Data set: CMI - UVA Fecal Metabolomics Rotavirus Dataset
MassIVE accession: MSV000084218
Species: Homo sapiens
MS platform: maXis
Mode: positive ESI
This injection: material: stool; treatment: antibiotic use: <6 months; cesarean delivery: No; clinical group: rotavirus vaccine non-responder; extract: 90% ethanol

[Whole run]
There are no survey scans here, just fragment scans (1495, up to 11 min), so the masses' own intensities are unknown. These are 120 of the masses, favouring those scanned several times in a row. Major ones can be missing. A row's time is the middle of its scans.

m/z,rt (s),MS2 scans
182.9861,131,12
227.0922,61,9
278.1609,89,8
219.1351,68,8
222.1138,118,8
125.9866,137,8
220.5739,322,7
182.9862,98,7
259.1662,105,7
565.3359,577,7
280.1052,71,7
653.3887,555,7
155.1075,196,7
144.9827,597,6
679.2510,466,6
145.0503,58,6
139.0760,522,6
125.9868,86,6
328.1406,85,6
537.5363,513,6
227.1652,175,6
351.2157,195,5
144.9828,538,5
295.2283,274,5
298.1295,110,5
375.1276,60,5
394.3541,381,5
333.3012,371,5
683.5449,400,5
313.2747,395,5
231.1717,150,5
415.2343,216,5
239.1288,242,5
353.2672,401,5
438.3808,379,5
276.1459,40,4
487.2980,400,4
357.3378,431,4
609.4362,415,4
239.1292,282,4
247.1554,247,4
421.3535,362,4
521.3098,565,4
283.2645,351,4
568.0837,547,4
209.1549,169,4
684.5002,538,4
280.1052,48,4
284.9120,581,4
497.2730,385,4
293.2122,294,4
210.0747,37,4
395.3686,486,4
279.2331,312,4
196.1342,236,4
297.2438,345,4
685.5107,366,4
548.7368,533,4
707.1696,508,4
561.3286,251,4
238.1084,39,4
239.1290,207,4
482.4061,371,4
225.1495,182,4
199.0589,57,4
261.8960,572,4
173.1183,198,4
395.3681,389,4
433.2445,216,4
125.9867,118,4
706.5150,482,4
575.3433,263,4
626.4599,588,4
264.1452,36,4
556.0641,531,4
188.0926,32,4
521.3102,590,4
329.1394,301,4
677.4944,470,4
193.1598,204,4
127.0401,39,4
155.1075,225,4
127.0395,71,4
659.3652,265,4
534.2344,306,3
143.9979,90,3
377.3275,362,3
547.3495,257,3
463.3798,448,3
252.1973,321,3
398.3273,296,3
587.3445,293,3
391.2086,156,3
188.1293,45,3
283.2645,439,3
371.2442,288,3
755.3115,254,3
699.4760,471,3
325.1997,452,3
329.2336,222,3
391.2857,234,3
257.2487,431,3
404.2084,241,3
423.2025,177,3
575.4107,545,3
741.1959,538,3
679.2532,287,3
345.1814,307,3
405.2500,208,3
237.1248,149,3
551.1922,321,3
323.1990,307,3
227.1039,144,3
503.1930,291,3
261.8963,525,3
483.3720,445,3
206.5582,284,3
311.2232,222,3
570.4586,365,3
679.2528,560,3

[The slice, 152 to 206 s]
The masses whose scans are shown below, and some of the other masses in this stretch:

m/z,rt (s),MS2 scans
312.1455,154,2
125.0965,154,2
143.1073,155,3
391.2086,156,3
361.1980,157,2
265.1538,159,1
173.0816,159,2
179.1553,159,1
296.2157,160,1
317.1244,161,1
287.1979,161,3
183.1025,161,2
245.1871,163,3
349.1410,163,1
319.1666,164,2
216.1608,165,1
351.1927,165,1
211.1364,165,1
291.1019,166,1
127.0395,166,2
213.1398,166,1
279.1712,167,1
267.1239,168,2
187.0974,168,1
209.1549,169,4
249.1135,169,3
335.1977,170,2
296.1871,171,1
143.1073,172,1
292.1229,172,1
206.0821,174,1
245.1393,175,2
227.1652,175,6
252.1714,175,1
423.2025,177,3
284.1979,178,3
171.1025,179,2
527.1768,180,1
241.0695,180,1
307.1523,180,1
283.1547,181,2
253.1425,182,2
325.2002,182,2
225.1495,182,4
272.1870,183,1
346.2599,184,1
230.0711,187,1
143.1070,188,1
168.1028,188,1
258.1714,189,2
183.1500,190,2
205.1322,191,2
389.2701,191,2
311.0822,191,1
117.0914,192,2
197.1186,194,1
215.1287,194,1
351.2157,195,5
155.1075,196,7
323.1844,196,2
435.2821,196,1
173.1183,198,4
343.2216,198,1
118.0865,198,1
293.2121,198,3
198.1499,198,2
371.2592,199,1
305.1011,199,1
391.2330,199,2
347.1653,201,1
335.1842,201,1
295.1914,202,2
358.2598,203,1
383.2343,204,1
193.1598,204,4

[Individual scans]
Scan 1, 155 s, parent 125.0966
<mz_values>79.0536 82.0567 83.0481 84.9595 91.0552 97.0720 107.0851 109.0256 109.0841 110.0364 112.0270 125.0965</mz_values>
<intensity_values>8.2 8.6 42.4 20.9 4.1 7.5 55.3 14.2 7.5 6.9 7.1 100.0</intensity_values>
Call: Ion formula C8H13O+; adduct and structure open. This scan alone may not settle the call.

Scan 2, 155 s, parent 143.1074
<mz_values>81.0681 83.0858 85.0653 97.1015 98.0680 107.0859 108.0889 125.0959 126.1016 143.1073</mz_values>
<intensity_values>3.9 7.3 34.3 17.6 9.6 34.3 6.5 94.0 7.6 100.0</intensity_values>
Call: Ion C8H15O2+, likely [M+H]+ of C8H14O2; structure open. Confidence 0.77.
Peaks: 143.1073 = C8H15O2+ (precursor); 125.0959 = C8H13O+ (loss of H2O); 107.0859 = C8H11+ (loss of 2 H2O); 97.1015 = C7H13+ (loss of CH2O2); 85.0653 = C5H9O+ (loss of C3H6O); 83.0858 = C6H11+ (loss of C2H4O2)

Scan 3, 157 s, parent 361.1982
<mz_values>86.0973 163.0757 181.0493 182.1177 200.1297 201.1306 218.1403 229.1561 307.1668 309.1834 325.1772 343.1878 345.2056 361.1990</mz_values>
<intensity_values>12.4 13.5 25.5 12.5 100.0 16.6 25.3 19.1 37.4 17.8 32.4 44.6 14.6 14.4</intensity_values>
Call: Ion C16H29N2O7+, likely [M+H]+ of C16H28N2O7; structure open. This scan alone may not settle the call. Confidence 0.70.
Peaks: 361.1990 = C16H29N2O7+ (precursor); 343.1878 = C16H27N2O6+ (loss of H2O); 325.1772 = C16H25N2O5+ (loss of 2 H2O); 307.1668 = C16H23N2O4+ (loss of 3 H2O); 229.1561 = C11H21N2O3+; 218.1403 = C10H20NO4+; 200.1297 = C10H18NO3+; 182.1177 = C10H16NO2+; 181.0493 = C9H9O4+; 163.0757 = C10H11O2+; 86.0973 = C5H12N+

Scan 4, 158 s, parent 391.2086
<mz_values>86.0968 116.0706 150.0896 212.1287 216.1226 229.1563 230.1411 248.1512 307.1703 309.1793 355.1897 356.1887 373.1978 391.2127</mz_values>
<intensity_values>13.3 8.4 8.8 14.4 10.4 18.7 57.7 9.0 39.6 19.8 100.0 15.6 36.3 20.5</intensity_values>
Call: Ion C17H31N2O8+, likely [M+H]+ of C17H30N2O8; structure open. Confidence 0.87.
Peaks: 391.2127 = C17H31N2O8+ (precursor); 373.1978 = C17H29N2O7+ (loss of H2O); 248.1512 = C11H22NO5+; 230.1411 = C14H18N2O+•; 229.1563 = C11H21N2O3+; 216.1226 = C10H18NO4+; 212.1287 = C11H18NO3+; 116.0706 = C5H10NO2+; 86.0968 = C5H12N+
Structure candidates for C17H30N2O8 [M+H]+, most likely first: CC(C)CC(NCC(=O)C(O)C(O)C(O)CO)C(=O)N1CCCC1C(=O)O (in silico) (17%); CCC(C)C(NCC(=O)C(O)C(O)C(O)CO)C(=O)N1CCCC1C(=O)O (in silico) (3%); none of these (80%)

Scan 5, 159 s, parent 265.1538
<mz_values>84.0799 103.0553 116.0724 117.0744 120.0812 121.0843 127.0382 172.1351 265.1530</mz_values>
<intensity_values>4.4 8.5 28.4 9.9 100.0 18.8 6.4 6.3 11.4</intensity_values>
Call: Likely Phenylalanylvaline, CC(C)C(NC(=O)C(N)Cc1ccccc1)C(=O)O or a close isomer (C14H20N2O3, [M+H]+). This scan alone may not settle the call. Confidence 0.74.
Peaks: 265.1530 = C14H21N2O3+ (precursor); 120.0812 = C8H10N+; 103.0553 = C8H7+

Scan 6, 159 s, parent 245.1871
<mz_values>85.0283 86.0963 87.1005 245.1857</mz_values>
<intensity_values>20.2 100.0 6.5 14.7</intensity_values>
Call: [M+H]+ of C12H24N2O3; a weak lead is Leucylleucine, CC(C)CC(N)C(=O)NC(CC(C)C)C(=O)O or something close to it. Confidence 0.53.
Peaks: 245.1857 = C12H25N2O3+ (precursor); 86.0963 = C5H12N+; 85.0283 = C4H5O2+

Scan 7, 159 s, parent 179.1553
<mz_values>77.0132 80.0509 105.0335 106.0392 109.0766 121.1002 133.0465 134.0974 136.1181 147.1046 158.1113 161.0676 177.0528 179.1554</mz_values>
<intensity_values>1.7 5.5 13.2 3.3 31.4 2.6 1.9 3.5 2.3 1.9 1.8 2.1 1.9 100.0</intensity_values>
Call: Ion C11H19N2+, likely [M+H]+ of C11H18N2; structure open. Confidence 0.84.
Peaks: 179.1554 = C11H19N2+ (precursor); 134.0974 = C9H12N+ (loss of C2H7N); 109.0766 = C6H9N2+ (loss of C5H10)

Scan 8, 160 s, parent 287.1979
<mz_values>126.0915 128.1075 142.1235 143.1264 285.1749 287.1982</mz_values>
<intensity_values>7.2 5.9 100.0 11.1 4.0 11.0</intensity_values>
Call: Ion C14H27N2O4+, likely [M+H]+ of C14H26N2O4; structure open. This scan alone may not settle the call. Confidence 0.92.
Peaks: 287.1982 = C14H27N2O4+ (precursor); 142.1235 = C8H16NO+; 128.1075 = C7H14NO+; 126.0915 = C7H12NO+

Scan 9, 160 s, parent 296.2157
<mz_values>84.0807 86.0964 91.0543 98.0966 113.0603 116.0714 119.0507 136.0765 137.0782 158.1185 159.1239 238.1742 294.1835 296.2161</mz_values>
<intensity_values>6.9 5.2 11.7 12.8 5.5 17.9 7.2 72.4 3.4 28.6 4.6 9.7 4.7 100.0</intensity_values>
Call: Small ions: 98.0966 C6H12N+, 91.0543 C7H7+, 86.0964 C5H12N+, 84.0807 C5H10N+.

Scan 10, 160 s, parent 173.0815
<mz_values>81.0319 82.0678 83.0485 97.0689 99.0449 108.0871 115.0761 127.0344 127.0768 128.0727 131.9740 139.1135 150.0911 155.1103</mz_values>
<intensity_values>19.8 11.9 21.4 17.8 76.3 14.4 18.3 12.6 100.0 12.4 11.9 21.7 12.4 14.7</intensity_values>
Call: Ion C8H13O4+, likely [M+H]+ of C8H12O4; structure open.

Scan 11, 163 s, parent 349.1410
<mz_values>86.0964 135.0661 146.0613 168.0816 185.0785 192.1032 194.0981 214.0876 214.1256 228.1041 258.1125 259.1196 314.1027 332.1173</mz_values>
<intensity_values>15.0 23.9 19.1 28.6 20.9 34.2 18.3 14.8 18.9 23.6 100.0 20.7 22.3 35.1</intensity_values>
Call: Ion formula probably C17H21N2O6+. Confidence 0.58.
Peaks: 314.1027 = C17H16NO5+ (loss of H2O + NH3); 258.1125 = C15H16NO3+ (loss of C2H5NO3); 214.0876 = C13H12NO2+; 194.0981 = C14H12N+; 192.1032 = C11H14NO2+; 185.0785 = C4H13N2O6+; 168.0816 = C12H10N+; 146.0613 = C9H8NO+; 135.0661 = C5H11O4+; 86.0964 = C5H12N+

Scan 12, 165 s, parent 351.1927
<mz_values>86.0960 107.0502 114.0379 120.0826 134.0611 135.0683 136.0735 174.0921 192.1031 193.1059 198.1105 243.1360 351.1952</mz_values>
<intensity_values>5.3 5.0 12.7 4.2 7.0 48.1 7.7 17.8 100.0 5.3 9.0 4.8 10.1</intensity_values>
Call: Ion formula probably C18H27N2O5+. Confidence 0.65.
Peaks: 351.1952 = C18H27N2O5+ (precursor); 243.1360 = C11H19N2O4+; 192.1031 = C11H14NO2+; 174.0921 = C11H12NO+; 135.0683 = C8H9NO+•; 134.0611 = C8H8NO+; 107.0502 = C7H7O+; 86.0960 = C5H12N+

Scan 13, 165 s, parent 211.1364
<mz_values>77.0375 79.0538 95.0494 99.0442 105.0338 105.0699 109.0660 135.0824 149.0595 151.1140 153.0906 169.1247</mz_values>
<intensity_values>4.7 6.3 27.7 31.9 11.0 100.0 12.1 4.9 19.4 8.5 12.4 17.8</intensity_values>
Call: Losses from the precursor: C2H2O to 169.1247.

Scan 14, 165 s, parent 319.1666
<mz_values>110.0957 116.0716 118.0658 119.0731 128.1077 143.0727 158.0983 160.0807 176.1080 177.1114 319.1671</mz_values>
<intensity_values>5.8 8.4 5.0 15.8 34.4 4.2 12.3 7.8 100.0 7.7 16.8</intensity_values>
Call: Ion formula probably C17H23N2O4+. Confidence 0.74.
Peaks: 319.1671 = C17H23N2O4+ (precursor); 176.1080 = C11H14NO+; 128.1077 = C7H14NO+; 119.0731 = C8H9N+•; 118.0658 = C8H8N+; 116.0716 = C5H10NO2+

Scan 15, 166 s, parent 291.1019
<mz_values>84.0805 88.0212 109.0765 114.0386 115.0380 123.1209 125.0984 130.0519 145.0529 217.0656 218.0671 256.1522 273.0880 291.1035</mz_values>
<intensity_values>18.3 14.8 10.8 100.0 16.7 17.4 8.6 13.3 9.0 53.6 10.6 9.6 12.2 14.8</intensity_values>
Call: Losses from the precursor: C8H13NO5 to 88.0212. Small ions: 109.0765 C6H9N2+, 84.0805 C5H10N+.

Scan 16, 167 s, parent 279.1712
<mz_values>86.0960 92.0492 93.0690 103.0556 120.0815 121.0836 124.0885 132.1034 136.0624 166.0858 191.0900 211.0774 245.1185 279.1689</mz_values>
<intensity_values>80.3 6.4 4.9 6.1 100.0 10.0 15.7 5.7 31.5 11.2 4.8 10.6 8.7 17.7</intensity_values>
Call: Ion C15H23N2O3+, likely [M+H]+ of C15H22N2O3; structure open. Confidence 0.91. Likely class: Carboxylic acids and derivatives. This scan alone may not settle the call.
Peaks: 279.1689 = C15H23N2O3+ (precursor); 166.0858 = C9H12NO2+; 120.0815 = C8H10N+; 92.0492 = C6H6N+; 86.0960 = C5H12N+
Structure candidates for C15H22N2O3 [M+H]+, most likely first: H-Leu-Phe-OH, CC(C)CC(N)C(=O)NC(Cc1ccccc1)C(=O)O (13%); H-Ile-Phe, CCC(C)C(N)C(=O)NC(Cc1ccccc1)C(=O)O (9%); none of these (78%)

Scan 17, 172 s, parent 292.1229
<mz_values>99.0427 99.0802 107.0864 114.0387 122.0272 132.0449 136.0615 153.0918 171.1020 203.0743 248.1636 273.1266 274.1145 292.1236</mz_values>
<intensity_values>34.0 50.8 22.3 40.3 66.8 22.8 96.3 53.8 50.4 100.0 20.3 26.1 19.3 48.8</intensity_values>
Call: Ion formula probably C12H22NO5S+. Confidence 0.63.
Peaks: 292.1236 = C12H22NO5S+ (precursor); 203.0743 = C9H15O3S+ (loss of C3H7NO2); 171.1020 = C9H15O3+; 153.0918 = C9H13O2+; 136.0615 = C4H10NO4+; 132.0449 = C8H6NO+; 122.0272 = C3H8NO2S+; 107.0864 = C8H11+; 99.0802 = C6H11O+

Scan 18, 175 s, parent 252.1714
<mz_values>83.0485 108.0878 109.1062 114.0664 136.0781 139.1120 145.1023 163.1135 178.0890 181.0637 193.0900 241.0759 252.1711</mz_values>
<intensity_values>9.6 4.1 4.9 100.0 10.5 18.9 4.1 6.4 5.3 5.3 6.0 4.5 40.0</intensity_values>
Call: Formula candidates: C13H22N3O2+ 0.10.

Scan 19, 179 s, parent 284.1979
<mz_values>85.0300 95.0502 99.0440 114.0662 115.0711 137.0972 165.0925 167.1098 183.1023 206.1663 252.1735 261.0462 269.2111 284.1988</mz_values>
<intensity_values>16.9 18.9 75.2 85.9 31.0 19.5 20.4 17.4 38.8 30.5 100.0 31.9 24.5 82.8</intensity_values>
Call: Ion formula C14H26N3O3+; adduct and structure open. This scan alone may not settle the call.

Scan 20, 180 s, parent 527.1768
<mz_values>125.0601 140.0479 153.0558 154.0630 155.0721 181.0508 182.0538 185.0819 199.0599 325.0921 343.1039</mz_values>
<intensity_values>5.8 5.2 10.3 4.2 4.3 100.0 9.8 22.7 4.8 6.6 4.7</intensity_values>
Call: [M+H]+ of C24H30O13; a weak lead is COc1cc(C(=O)OCC2OC(Oc3cc(OC)c(OC)c(OC)c3)C(O)C(O)C2O)cc(OC)c1O or something close to it. Confidence 0.53. Likely class: Tannins.
Peaks: 343.1039 = C15H19O9+; 325.0921 = C15H17O8+; 199.0599 = C9H11O5+; 185.0819 = C9H13O4+; 181.0508 = C9H9O4+; 153.0558 = C8H9O3+; 125.0601 = C7H9O2+
Structure candidates for C24H30O13 [M+H]+, most likely first: COc1cc(C(=O)OCC2OC(Oc3cc(OC)c(OC)c(OC)c3)C(O)C(O)C2O)cc(OC)c1O (12%); COc1cc(OC)c(OC2OC(COC(=O)c3cc(OC)c(O)c(OC)c3)C(O)C(O)C2O)c(OC)c1 (in silico) (4%); none of these (84%)

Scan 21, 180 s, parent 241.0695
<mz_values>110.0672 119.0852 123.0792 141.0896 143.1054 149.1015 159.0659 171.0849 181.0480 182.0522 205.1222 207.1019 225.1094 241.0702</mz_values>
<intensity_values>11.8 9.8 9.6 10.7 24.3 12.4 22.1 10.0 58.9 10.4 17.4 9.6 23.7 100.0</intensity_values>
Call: [M+Na]+ of C9H14O6; best candidate, uncertain: triacetin, CC(=O)OCC(COC(C)=O)OC(C)=O.

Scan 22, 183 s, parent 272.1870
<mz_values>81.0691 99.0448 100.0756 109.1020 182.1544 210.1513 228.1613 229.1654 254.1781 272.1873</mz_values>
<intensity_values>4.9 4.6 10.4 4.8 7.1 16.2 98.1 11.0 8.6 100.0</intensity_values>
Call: Ion formula probably C14H26NO4+. Confidence 0.86.
Peaks: 272.1873 = C14H26NO4+ (precursor); 228.1613 = C12H22NO3+ (loss of C2H4O); 182.1544 = C11H20NO+ (loss of C3H6O3); 109.1020 = C8H13+; 100.0756 = C5H10NO+; 99.0448 = C5H7O2+

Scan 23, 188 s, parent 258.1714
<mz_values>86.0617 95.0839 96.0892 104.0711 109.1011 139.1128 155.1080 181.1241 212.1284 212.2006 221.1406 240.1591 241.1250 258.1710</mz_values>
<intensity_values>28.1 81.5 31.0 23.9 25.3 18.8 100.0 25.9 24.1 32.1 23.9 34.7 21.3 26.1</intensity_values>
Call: Ion C13H24NO4+, likely [M+H]+ of C13H23NO4; structure open.

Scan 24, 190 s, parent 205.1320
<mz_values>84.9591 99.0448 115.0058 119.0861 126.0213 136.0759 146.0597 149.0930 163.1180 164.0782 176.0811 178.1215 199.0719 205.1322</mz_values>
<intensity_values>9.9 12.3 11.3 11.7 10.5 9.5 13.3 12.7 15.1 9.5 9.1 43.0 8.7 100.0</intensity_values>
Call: Ion formula probably C10H18N2NaO+. Another ion of the same compound would help confirm this.

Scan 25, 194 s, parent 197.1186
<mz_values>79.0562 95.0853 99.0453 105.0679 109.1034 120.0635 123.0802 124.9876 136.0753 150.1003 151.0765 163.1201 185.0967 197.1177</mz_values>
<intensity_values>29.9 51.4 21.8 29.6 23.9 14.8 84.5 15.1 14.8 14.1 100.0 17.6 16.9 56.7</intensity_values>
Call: Ion formula probably C11H17O3+.

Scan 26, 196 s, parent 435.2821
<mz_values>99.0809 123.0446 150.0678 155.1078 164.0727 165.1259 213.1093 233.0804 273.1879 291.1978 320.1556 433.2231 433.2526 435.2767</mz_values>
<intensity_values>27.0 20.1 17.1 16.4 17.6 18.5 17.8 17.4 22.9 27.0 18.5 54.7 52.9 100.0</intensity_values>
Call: Small ions: 155.1078 C9H15O2+.

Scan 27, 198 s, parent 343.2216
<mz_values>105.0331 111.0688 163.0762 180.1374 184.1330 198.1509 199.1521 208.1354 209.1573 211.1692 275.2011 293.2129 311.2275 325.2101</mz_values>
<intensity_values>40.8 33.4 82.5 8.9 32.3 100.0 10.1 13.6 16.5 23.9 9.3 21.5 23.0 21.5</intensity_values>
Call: Ion C17H31N2O5+, likely [M+H]+ of C17H30N2O5; structure open. This scan alone may not settle the call. Confidence 0.76.
Peaks: 211.1692 = C13H23O2+; 184.1330 = C10H18NO2+; 163.0762 = C10H11O2+; 105.0331 = C7H5O+

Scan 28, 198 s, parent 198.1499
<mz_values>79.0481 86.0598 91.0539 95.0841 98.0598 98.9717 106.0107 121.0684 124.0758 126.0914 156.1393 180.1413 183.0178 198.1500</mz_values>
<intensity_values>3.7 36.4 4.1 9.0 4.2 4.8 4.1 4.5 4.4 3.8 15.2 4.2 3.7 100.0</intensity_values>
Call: Ion C11H20NO2+, likely [M+H]+ of C11H19NO2; structure open. Confidence 0.85.
Peaks: 198.1500 = C11H20NO2+ (precursor); 156.1393 = C9H18NO+ (loss of C2H2O); 126.0914 = C7H12NO+ (loss of C4H8O); 124.0758 = C7H10NO+ (loss of C4H10O); 98.0598 = C5H8NO+; 91.0539 = C7H7+; 86.0598 = C4H8NO+
Structure candidates, most likely first: Dihydroactinidiolide, CC1(C)CCCC2(C)OC(=O)C=C12 as [M+NH4]+ (7%); 1-(2-hydroxy-5-methylcyclohexyl)pyrrolidin-2-one, CC1CCC(O)C(N2CCCC2=O)C1 as [M+H]+ (4%); CN1C(=O)CCC2(C)C(O)CCCC12 as [M+H]+ (3%); none of these (86%)

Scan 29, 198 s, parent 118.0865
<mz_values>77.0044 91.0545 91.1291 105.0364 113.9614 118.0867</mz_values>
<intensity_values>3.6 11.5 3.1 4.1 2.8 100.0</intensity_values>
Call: Ion formula C5H12NO2+; adduct and structure open.

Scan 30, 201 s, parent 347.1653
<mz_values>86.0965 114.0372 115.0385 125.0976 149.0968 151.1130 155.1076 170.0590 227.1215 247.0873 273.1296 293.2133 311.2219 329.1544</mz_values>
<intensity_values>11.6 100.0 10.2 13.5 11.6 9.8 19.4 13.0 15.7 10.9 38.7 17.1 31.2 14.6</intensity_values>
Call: Ion C15H27N2O5S+, likely [M+H]+ of C15H26N2O5S; structure open. This scan alone may not settle the call. Confidence 0.71.
Peaks: 329.1544 = C15H25N2O4S+ (loss of H2O); 227.1215 = C11H19N2OS+; 155.1076 = C9H15O2+; 151.1130 = C10H15O+; 149.0968 = C10H13O+; 114.0372 = C5H8NS+; 86.0965 = C5H12N+

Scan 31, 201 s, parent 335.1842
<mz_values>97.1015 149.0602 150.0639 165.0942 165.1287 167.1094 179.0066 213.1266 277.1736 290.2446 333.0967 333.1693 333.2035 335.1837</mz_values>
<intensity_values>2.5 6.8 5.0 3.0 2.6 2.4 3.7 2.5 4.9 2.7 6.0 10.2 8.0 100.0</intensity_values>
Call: Ion formula probably C17H28NaO5+.

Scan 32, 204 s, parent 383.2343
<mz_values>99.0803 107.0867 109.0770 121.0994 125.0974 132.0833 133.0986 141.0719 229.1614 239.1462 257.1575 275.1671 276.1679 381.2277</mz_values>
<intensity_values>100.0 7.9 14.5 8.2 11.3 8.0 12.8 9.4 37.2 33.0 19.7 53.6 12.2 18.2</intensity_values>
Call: Ion C23H31N2O3+, likely [M+H]+ of C23H30N2O3; structure open. Confidence 0.77.
Peaks: 275.1671 = C20H21N+•; 125.0974 = C8H13O+; 109.0770 = C6H9N2+; 107.0867 = C8H11+; 99.0803 = C6H11O+

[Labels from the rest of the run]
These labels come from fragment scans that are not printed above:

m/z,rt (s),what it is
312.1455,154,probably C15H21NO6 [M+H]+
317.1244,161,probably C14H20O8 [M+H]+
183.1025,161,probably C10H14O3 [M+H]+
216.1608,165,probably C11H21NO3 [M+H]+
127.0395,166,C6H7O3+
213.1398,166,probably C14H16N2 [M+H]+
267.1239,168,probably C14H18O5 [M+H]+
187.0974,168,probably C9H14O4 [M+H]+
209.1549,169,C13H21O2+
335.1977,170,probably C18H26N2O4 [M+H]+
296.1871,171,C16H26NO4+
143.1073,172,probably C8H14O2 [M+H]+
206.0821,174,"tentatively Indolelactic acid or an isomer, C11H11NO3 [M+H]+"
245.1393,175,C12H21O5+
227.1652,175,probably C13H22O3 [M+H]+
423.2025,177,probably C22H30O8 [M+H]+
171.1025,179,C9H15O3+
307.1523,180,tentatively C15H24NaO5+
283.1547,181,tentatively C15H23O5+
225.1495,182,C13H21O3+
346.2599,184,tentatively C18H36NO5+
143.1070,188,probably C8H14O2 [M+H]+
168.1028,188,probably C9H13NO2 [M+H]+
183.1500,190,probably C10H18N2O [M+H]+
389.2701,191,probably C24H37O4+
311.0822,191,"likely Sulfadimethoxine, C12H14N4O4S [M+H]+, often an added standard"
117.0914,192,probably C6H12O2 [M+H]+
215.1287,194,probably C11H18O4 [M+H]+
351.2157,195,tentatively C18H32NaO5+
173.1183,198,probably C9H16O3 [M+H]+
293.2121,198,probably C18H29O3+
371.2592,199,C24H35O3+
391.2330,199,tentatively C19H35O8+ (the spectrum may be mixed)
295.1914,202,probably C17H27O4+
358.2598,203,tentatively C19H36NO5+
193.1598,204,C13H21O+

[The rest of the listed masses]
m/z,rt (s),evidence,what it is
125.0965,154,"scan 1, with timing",probably [M+H-H2O]+ of the molecule that gives 143.1073 (C8H14O2)
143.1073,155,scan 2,probably C8H14O2 [M+H]+
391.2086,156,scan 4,probably C17H30N2O8 [M+H]+
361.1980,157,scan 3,probably C16H28N2O7 [M+H]+
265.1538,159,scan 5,"likely Phenylalanylvaline or an isomer, C14H20N2O3 [M+H]+"
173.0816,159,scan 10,probably C8H12O4 [M+H]+
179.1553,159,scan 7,probably C11H18N2 [M+H]+
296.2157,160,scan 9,not assigned
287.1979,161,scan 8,probably C14H26N2O4 [M+H]+
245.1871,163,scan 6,"tentatively Leucylleucine or an isomer, C12H24N2O3 [M+H]+"
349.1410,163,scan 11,tentatively C17H21N2O6+
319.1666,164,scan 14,tentatively C17H23N2O4+
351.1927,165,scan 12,tentatively C18H27N2O5+
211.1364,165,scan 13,not assigned
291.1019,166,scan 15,not assigned
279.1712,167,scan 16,probably C15H22N2O3 [M+H]+
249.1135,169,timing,probably [M+H-H2O]+ of the molecule that gives 267.1239 (C14H18O5)
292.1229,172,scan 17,tentatively C12H22NO5S+
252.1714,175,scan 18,not assigned
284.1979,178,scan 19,probably C14H26N3O3+
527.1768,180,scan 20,"tentatively COc1cc(C(=O)OCC2OC(Oc3cc(OC)c(OC)c(OC)c3)C(O)C(O)C2O)cc(OC)c1O or an isomer, C24H30O13 [M+H]+"
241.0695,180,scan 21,"tentatively triacetin, C9H14O6 [M+Na]+"
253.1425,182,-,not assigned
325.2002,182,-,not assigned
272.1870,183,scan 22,tentatively C14H26NO4+
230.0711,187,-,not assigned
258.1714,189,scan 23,probably C13H23NO4 [M+H]+
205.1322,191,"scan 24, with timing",probably [M+Na]+ of the molecule that gives 183.1500 (C10H18N2O)
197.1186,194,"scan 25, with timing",probably [M+H-H2O]+ of the molecule that gives 215.1287 (C11H18O4)
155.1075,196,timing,probably [M+H-H2O]+ of the molecule that gives 173.1183 (C9H16O3)
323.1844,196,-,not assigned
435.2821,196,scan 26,not assigned
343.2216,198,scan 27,probably C17H30N2O5 [M+H]+
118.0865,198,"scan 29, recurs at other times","probably C5H12NO2+ (perhaps background, or a peak's tail)"
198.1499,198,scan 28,probably C11H19NO2 [M+H]+
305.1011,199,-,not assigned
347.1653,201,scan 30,probably C15H26N2O5S [M+H]+
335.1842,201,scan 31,tentatively C17H28NaO5+
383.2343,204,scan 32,probably C23H30N2O3 [M+H]+

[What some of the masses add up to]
- At 155 s, 2 masses probably come from one molecule, C8H14O2: 143.1073 [M+H]+ and 125.0965 [M+H-H2O]+.
- At 168 s, 2 masses probably come from one molecule, C14H18O5: 267.1239 [M+H]+ and 249.1135 [M+H-H2O]+.
- At 190 s, 2 masses probably come from one molecule, C10H18N2O: 183.1500 [M+H]+ and 205.1322 [M+Na]+.
- At 194 s, 2 masses probably come from one molecule, C11H18O4: 215.1287 [M+H]+ and 197.1186 [M+H-H2O]+.
- At 198 s, 2 masses probably come from one molecule, C9H16O3: 173.1183 [M+H]+ and 155.1075 [M+H-H2O]+.